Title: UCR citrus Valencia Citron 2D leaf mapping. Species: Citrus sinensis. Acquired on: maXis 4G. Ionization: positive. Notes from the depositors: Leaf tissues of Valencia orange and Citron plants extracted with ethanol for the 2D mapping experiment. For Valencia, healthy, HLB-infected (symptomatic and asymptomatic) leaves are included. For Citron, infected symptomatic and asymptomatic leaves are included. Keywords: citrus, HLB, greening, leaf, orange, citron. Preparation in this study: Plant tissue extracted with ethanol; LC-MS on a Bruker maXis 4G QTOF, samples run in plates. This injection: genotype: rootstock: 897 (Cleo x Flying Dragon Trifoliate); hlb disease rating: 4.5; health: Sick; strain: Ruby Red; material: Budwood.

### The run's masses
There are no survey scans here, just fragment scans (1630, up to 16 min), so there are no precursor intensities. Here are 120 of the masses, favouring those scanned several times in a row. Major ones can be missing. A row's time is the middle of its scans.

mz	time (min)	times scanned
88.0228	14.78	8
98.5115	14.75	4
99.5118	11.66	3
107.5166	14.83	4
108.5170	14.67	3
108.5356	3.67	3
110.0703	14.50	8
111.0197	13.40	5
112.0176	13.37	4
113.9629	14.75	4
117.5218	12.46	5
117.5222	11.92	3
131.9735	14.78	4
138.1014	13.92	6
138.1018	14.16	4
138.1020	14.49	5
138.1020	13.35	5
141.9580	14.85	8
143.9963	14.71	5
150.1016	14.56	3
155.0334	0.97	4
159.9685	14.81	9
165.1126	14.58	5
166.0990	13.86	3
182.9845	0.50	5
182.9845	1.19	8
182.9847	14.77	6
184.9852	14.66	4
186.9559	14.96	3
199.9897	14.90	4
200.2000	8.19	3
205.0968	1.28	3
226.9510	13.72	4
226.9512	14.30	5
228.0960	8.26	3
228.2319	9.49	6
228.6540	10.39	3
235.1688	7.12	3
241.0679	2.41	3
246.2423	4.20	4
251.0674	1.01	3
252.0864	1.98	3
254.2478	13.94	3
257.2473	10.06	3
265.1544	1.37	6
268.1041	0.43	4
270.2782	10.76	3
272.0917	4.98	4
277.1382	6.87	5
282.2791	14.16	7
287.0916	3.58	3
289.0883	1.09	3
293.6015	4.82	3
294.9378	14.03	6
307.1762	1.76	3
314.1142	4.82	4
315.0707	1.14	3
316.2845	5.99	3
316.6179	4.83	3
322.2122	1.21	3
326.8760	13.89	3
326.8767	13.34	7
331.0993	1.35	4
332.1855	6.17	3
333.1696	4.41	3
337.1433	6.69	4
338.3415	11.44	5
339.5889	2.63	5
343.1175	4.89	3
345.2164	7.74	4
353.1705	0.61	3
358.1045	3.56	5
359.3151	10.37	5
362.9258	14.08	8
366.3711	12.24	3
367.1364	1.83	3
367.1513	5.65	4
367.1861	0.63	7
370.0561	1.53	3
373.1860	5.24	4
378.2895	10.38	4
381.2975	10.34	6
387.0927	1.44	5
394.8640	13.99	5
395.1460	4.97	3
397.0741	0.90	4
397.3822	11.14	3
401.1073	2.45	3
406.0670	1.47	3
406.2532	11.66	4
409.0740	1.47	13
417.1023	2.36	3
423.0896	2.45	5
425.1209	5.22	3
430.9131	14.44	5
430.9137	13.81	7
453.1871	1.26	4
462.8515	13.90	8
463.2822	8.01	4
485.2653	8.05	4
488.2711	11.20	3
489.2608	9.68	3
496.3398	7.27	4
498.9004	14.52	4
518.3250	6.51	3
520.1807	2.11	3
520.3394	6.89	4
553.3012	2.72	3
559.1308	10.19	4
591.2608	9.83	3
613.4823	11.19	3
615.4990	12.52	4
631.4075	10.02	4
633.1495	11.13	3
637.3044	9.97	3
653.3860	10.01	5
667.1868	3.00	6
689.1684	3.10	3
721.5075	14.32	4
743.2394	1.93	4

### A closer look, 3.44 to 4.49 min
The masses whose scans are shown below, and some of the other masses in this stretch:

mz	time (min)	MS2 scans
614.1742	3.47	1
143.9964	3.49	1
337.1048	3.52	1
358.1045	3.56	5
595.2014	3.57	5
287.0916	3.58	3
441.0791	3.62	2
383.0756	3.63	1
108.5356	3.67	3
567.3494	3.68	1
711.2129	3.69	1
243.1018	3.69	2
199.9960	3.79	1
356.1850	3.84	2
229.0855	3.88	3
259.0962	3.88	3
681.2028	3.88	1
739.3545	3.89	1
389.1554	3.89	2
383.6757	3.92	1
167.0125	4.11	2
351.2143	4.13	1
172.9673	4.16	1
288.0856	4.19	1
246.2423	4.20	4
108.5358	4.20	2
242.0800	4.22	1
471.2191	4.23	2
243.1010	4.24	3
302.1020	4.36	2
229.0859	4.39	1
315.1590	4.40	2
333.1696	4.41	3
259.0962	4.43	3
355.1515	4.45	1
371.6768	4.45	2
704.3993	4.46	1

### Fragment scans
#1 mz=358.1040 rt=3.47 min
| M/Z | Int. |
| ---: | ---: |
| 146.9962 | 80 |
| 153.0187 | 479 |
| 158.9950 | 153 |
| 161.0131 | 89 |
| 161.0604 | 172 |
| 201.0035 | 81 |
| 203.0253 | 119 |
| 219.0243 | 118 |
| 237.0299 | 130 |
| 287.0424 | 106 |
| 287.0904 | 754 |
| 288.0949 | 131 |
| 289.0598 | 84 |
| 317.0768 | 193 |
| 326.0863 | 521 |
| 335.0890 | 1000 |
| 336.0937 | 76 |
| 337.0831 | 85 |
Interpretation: Reads as metal adduct ion. Estimated probability 0.55.

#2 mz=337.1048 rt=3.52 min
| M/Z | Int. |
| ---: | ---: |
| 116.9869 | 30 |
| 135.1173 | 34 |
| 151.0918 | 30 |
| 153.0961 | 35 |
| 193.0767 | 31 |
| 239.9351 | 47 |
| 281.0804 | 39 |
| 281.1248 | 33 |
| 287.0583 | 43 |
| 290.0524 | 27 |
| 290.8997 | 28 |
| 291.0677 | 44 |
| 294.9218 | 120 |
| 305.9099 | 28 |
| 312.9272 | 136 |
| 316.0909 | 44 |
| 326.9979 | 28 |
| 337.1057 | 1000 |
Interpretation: Best ion formula, uncertain: C20H17O5+. A better scan would help confirm this.

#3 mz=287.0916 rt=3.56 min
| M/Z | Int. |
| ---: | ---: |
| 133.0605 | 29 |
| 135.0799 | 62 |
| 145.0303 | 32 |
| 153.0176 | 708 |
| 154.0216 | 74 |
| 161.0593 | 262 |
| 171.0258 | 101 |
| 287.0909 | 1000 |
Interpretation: [M+H]+ of C16H14O5, probably isosakuranetin, COc1ccc(C2CC(=O)c3c(O)cc(O)cc3O2)cc1. Estimated probability 0.87.
Ranked candidates for C16H14O5 [M+H]+: isosakuranetin, COc1ccc(C2CC(=O)c3c(O)cc(O)cc3O2)cc1 (87%); none of these (13%)
Peak assignments: 135.0799 C9H11O+; 153.0176 C7H5O4+; 161.0593 C10H9O2+; 287.0909 C16H15O5+ (precursor)

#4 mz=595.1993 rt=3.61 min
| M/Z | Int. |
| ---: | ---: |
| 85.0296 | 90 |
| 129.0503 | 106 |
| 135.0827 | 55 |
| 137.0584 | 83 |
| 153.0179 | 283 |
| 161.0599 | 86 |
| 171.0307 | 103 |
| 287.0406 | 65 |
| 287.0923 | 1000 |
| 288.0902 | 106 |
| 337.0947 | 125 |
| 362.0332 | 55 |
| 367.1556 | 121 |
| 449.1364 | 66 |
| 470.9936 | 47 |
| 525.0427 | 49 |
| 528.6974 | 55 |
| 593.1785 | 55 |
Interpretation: C28H35O14+; most likely C28H34O14 as [M+H]+. No structure assigned. Estimated probability 0.70.
Peak assignments: 137.0584 C8H9O2+; 153.0179 C7H5O4+; 161.0599 C10H9O2+; 287.0406 C11H11O9+; 287.0923 C16H15O5+; 337.0947 C9H21O13+; 367.1556 C15H27O10+

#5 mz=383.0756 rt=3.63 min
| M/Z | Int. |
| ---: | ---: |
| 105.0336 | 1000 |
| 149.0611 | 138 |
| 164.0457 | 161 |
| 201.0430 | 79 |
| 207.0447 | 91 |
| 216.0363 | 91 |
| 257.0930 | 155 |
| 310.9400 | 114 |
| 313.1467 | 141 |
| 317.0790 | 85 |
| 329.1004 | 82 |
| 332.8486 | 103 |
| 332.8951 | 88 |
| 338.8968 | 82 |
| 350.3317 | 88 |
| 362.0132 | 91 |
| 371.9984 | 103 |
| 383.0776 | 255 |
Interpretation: Formula candidates: C17H15F3N2O3P+, score 0.18. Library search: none.

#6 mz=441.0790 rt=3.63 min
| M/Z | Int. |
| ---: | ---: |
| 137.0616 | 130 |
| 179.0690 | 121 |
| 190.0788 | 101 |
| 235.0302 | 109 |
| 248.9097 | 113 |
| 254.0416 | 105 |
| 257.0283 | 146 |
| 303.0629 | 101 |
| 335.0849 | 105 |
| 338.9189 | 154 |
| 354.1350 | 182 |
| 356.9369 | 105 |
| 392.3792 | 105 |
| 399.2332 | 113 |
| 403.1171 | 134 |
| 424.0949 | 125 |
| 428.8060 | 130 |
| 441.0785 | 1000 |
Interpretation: Composition C20H18NaO10+; not identified further. Another ion of the same compound would help confirm this.

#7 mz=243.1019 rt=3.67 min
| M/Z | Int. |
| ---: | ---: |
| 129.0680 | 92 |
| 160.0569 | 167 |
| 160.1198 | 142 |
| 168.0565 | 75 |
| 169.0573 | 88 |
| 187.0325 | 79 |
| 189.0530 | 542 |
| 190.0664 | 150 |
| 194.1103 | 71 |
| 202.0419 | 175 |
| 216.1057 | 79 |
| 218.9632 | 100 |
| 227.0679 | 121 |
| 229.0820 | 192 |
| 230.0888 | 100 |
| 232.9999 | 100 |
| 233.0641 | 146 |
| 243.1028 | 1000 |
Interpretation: Composition C15H15O3+; not identified further. A better scan would help confirm this.

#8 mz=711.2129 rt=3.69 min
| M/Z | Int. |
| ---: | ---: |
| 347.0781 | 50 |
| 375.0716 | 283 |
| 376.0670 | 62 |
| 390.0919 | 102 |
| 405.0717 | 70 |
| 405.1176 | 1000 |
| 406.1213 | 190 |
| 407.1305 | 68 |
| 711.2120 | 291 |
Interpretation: C32H39O18+; most likely C32H38O18 as [M+H]+. No structure assigned. Estimated probability 0.84.
Peak assignments: 347.0781 C10H19O13+; 405.1176 C20H21O9+; 407.1305 C20H23O9+; 711.2120 C32H39O18+ (precursor)

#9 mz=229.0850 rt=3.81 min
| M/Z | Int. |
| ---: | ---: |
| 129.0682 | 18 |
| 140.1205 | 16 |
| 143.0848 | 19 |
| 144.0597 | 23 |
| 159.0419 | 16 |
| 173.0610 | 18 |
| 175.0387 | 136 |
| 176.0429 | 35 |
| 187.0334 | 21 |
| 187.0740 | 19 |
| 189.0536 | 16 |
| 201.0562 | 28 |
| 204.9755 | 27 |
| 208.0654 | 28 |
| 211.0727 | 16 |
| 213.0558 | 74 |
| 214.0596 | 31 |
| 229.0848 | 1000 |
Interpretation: Best ion formula, uncertain: C14H13O3+.

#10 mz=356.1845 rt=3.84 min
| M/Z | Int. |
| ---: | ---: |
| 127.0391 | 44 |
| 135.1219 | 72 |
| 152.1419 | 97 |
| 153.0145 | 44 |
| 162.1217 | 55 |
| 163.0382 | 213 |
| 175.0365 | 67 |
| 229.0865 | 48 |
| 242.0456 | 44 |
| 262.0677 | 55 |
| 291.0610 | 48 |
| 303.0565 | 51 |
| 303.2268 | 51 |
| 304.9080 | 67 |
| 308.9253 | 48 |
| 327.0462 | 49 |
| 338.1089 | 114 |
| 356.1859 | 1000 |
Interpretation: Best ion formula, uncertain: C21H26NO4+. A better scan would help confirm this.

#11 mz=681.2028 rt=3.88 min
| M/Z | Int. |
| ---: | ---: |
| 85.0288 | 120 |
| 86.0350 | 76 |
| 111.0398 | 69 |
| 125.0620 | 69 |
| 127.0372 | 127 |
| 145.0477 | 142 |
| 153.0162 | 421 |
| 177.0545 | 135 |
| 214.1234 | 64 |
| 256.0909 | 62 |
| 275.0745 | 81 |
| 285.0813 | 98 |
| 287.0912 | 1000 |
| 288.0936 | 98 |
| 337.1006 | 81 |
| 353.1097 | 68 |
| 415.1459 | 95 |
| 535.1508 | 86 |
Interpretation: Best ion formula, uncertain: C31H37O17+. Estimated probability 0.61.
Ranked candidates for C31H36O17 [M+H]+: CC(=O)OCC1OC(OC2C(O)C(C)OC(Oc3ccc(O)cc3C3CC(=O)c4c(O)cc(O)cc4O3)C2OC(C)=O)C(O)C(O)C1O (6%); COc1ccc(C2CC(=O)c3c(O)cc(OC4OC(COC(=O)CC(=O)O)C(O)C(O)C4OC4OC(C)C(O)C(O)C4O)cc3O2)cc1 (in silico) (5%); none of these (89%)
Peak assignments: 85.0288 C4H5O2+; 127.0372 C6H7O3+; 145.0477 C6H9O4+; 153.0162 C7H5O4+; 177.0545 C10H9O3+; 275.0745 C11H15O8+; 285.0813 C9H17O10+; 287.0912 C16H15O5+; 415.1459 C15H27O13+

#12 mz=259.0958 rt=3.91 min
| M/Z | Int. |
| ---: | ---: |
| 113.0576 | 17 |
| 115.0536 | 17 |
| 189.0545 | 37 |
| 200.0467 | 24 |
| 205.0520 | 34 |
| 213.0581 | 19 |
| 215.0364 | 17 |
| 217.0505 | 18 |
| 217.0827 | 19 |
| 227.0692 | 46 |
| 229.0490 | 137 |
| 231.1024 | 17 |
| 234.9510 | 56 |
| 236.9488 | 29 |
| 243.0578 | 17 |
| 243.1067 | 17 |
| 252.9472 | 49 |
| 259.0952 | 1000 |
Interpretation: Best ion formula, uncertain: C15H15O4+.

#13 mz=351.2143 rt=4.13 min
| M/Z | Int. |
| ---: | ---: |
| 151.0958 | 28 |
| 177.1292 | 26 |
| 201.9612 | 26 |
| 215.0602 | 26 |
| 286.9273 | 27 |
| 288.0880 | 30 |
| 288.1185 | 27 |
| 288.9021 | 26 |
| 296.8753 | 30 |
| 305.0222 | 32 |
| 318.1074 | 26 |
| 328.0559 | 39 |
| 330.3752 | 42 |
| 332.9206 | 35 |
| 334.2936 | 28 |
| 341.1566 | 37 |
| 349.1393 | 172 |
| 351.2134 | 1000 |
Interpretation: Composition C18H32NaO5+; not identified further. Another ion of the same compound would help confirm this.

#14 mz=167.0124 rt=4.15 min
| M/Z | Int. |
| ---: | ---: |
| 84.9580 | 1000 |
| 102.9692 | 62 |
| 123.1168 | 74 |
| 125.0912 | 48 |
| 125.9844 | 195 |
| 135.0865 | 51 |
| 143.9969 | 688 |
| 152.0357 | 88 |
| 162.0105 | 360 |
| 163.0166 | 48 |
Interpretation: Reads as inorganic or metal-containing ion. Estimated probability 0.80.

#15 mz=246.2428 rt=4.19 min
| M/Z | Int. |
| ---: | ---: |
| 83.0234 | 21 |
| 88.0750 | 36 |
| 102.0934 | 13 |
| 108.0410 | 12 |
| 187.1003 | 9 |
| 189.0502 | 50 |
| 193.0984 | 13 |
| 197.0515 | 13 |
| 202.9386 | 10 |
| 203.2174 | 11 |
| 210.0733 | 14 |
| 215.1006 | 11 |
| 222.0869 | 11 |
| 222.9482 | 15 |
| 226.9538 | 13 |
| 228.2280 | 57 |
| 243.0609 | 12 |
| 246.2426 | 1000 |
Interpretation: Best ion formula, uncertain: C14H32NO2+.

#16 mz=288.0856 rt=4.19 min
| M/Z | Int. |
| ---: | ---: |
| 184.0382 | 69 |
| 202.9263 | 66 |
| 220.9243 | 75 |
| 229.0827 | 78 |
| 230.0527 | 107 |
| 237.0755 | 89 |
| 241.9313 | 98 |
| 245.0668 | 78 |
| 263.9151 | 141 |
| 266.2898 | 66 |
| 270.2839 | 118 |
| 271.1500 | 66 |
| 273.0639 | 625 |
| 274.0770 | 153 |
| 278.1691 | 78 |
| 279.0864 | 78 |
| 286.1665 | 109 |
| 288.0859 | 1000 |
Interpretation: Best ion formula, uncertain: C15H14NO5+. A better scan would help confirm this.

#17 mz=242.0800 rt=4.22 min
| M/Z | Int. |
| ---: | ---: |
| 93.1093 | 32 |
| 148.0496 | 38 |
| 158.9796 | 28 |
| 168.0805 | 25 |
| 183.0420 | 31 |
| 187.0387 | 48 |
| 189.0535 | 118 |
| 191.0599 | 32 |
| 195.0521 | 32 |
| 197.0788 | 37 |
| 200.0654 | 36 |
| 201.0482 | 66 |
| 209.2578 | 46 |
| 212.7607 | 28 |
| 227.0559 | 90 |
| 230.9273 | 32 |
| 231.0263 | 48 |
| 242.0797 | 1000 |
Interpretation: Composition C14H12NO3+; not identified further. A better scan would help confirm this.

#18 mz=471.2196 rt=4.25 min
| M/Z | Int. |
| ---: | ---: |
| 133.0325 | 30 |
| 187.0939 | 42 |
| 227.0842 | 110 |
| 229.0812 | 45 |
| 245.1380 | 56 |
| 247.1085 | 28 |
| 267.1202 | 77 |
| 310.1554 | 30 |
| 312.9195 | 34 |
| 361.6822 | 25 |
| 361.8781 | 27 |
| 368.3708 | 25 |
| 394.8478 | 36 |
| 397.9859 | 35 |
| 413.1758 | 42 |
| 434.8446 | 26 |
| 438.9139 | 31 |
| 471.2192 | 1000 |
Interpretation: Best ion formula, uncertain: C21H36NaO10+. A better scan would help confirm this.

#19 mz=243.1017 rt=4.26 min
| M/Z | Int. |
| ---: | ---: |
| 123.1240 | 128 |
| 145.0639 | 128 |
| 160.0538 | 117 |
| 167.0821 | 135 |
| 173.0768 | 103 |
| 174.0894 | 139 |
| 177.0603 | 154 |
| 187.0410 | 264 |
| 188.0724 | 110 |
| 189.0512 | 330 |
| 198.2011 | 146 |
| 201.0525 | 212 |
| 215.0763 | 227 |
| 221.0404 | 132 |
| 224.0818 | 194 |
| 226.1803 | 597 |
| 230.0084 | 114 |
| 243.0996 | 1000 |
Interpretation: Best ion formula, uncertain: C15H15O3+. A better scan would help confirm this. Some main peaks are unassigned, so the spectrum may be mixed.

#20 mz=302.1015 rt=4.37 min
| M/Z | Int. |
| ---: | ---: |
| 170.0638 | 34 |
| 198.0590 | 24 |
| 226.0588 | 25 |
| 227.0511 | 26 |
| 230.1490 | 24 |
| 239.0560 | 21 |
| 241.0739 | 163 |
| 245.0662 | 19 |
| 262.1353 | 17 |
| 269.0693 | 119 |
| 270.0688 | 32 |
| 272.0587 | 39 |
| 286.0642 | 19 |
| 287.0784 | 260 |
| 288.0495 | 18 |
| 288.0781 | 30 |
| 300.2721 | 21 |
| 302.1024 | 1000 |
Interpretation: Best ion formula, uncertain: C16H16NO5+. A better scan would help confirm this. Estimated probability 0.82.
Ranked candidates for C16H15NO5 [M+H]+: 3-hydroxy-1,5,6-trimethoxy-10H-acridin-9-one, COc1ccc2c(=O)c3c(OC)cc(O)cc3[nH]c2c1OC (10%); Citpressine I, COc1cc(O)c2c(=O)c3ccc(O)c(OC)c3n(C)c2c1 (7%); 1,5-dihydroxy-2,3-dimethoxy-10-methyl-9-acridone, COc1cc2c(c(O)c1OC)c(=O)c1cccc(O)c1n2C (4%); grandisine I, COc1cc(O)c2c(=O)c3ccc(OC)c(O)c3n(C)c2c1 (4%); none of these (75%)

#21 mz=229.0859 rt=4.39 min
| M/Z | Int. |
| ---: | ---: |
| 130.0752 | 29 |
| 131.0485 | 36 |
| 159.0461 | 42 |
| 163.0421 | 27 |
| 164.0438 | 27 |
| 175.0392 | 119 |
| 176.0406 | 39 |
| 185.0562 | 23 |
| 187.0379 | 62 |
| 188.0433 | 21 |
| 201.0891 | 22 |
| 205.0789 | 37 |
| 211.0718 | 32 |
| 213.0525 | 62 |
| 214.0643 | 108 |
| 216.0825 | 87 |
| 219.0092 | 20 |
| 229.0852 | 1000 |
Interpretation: Composition C14H13O3+; not identified further.

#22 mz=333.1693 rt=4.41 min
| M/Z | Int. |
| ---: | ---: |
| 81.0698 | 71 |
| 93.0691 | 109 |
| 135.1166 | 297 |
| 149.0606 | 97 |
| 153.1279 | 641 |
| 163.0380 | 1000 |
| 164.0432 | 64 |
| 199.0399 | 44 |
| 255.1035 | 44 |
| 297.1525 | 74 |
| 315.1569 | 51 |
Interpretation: [M+H]+ of C19H24O5; best candidate, uncertain: Marmin, CC(=CCOc1ccc2ccc(=O)oc2c1)CCC(O)C(C)(C)O. Estimated probability 0.62.
Ranked candidates for C19H24O5 [M+H]+: Marmin, CC(=CCOc1ccc2ccc(=O)oc2c1)CCC(O)C(C)(C)O (62%); none of these (38%)
Peak assignments: 81.0698 C6H9+; 93.0691 C7H9+; 135.1166 C10H15+; 153.1279 C10H17O+; 163.0380 C9H7O3+; 315.1569 C19H23O4+ (H2O lost)

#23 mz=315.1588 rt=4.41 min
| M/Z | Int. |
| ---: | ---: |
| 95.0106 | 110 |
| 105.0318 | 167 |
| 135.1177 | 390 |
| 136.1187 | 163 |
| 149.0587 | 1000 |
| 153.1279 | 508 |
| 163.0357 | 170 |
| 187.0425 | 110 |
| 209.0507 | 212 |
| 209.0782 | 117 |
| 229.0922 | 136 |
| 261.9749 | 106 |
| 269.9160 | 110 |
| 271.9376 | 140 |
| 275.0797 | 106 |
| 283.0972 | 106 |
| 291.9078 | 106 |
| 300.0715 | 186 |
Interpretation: Appears at about the same time as scan 22, and together they fit one molecule, C19H24O5, as [M+H]+ there and [M+H-H2O]+ here. So this ion is probably C19H23O4+.

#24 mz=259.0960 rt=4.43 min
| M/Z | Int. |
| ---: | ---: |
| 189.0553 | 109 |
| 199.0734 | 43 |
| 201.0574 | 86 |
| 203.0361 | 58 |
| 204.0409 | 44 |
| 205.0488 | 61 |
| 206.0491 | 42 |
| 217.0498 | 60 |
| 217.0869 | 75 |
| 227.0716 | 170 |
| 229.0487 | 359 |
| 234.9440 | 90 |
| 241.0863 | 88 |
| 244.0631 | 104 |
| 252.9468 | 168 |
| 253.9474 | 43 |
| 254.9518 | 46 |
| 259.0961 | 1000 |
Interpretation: Composition C15H15O4+; not identified further.

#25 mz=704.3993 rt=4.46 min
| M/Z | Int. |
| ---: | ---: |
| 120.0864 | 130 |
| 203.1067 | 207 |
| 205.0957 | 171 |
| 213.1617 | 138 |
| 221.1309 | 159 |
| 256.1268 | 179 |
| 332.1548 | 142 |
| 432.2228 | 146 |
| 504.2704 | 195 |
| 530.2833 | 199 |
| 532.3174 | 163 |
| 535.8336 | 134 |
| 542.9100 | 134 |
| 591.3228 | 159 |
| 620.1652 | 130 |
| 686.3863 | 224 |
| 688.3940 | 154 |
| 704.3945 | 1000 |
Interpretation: C34H54N7O9+; most likely C34H53N7O9 as [M+H]+. No structure assigned. A better scan would help confirm this. Estimated probability 0.82.
Peak assignments: 203.1067 C13H15O2+; 205.0957 C11H13N2O2+; 213.1617 C16H21+; 221.1309 C17H17+; 256.1268 C11H18N3O4+; 332.1548 C12H22N5O6+; 686.3863 C34H52N7O8+ (H2O lost); 704.3945 C34H54N7O9+ (precursor)

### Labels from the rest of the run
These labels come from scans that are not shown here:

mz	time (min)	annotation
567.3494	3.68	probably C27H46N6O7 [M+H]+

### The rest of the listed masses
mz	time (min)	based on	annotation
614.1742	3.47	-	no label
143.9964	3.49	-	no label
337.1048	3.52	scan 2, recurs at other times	tentatively C20H17O5+ (perhaps background, or a peak's tail)
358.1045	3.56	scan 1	probably a metal adduct ion
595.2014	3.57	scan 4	probably C28H34O14 [M+H]+
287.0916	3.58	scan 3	likely isosakuranetin, C16H14O5 [M+H]+
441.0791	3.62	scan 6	probably C20H18NaO10+
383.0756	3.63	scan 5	no label
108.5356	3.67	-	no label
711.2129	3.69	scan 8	probably C32H38O18 [M+H]+
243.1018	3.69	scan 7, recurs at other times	probably C15H15O3+ (perhaps background, or a peak's tail)
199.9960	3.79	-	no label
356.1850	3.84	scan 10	tentatively C21H26NO4+
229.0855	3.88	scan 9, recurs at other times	tentatively C14H13O3+ (perhaps background, or a peak's tail)
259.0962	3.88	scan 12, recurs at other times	tentatively C15H15O4+ (perhaps background, or a peak's tail)
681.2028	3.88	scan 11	tentatively C31H37O17+
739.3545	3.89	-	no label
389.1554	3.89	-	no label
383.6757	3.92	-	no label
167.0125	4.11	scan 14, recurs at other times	probably an inorganic or metal-containing ion (perhaps background, or a peak's tail)
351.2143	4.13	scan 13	probably C18H32NaO5+
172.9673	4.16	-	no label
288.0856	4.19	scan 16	tentatively C15H14NO5+
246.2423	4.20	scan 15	tentatively C14H32NO2+
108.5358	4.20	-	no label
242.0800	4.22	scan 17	probably C14H12NO3+
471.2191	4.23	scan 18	tentatively C21H36NaO10+
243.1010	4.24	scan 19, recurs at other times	tentatively C15H15O3+ (the spectrum may be mixed) (perhaps background, or a peak's tail)
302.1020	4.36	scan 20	tentatively C16H16NO5+
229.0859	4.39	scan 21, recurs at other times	probably C14H13O3+ (perhaps background, or a peak's tail)
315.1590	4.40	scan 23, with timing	probably [M+H-H2O]+ of the molecule that gives 333.1696 (tentatively Marmin)
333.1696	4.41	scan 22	tentatively Marmin, C19H24O5 [M+H]+
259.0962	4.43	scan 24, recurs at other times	probably C15H15O4+ (perhaps background, or a peak's tail)
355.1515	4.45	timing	probably [M+Na]+ of the molecule that gives 333.1696 (tentatively Marmin)
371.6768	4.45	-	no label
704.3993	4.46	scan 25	probably C34H53N7O9 [M+H]+

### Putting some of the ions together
- At 4.41 min, 3 masses probably come from one molecule, tentatively Marmin (C19H24O5): 333.1696 [M+H]+, 355.1515 [M+Na]+ and 315.1590 [M+H-H2O]+.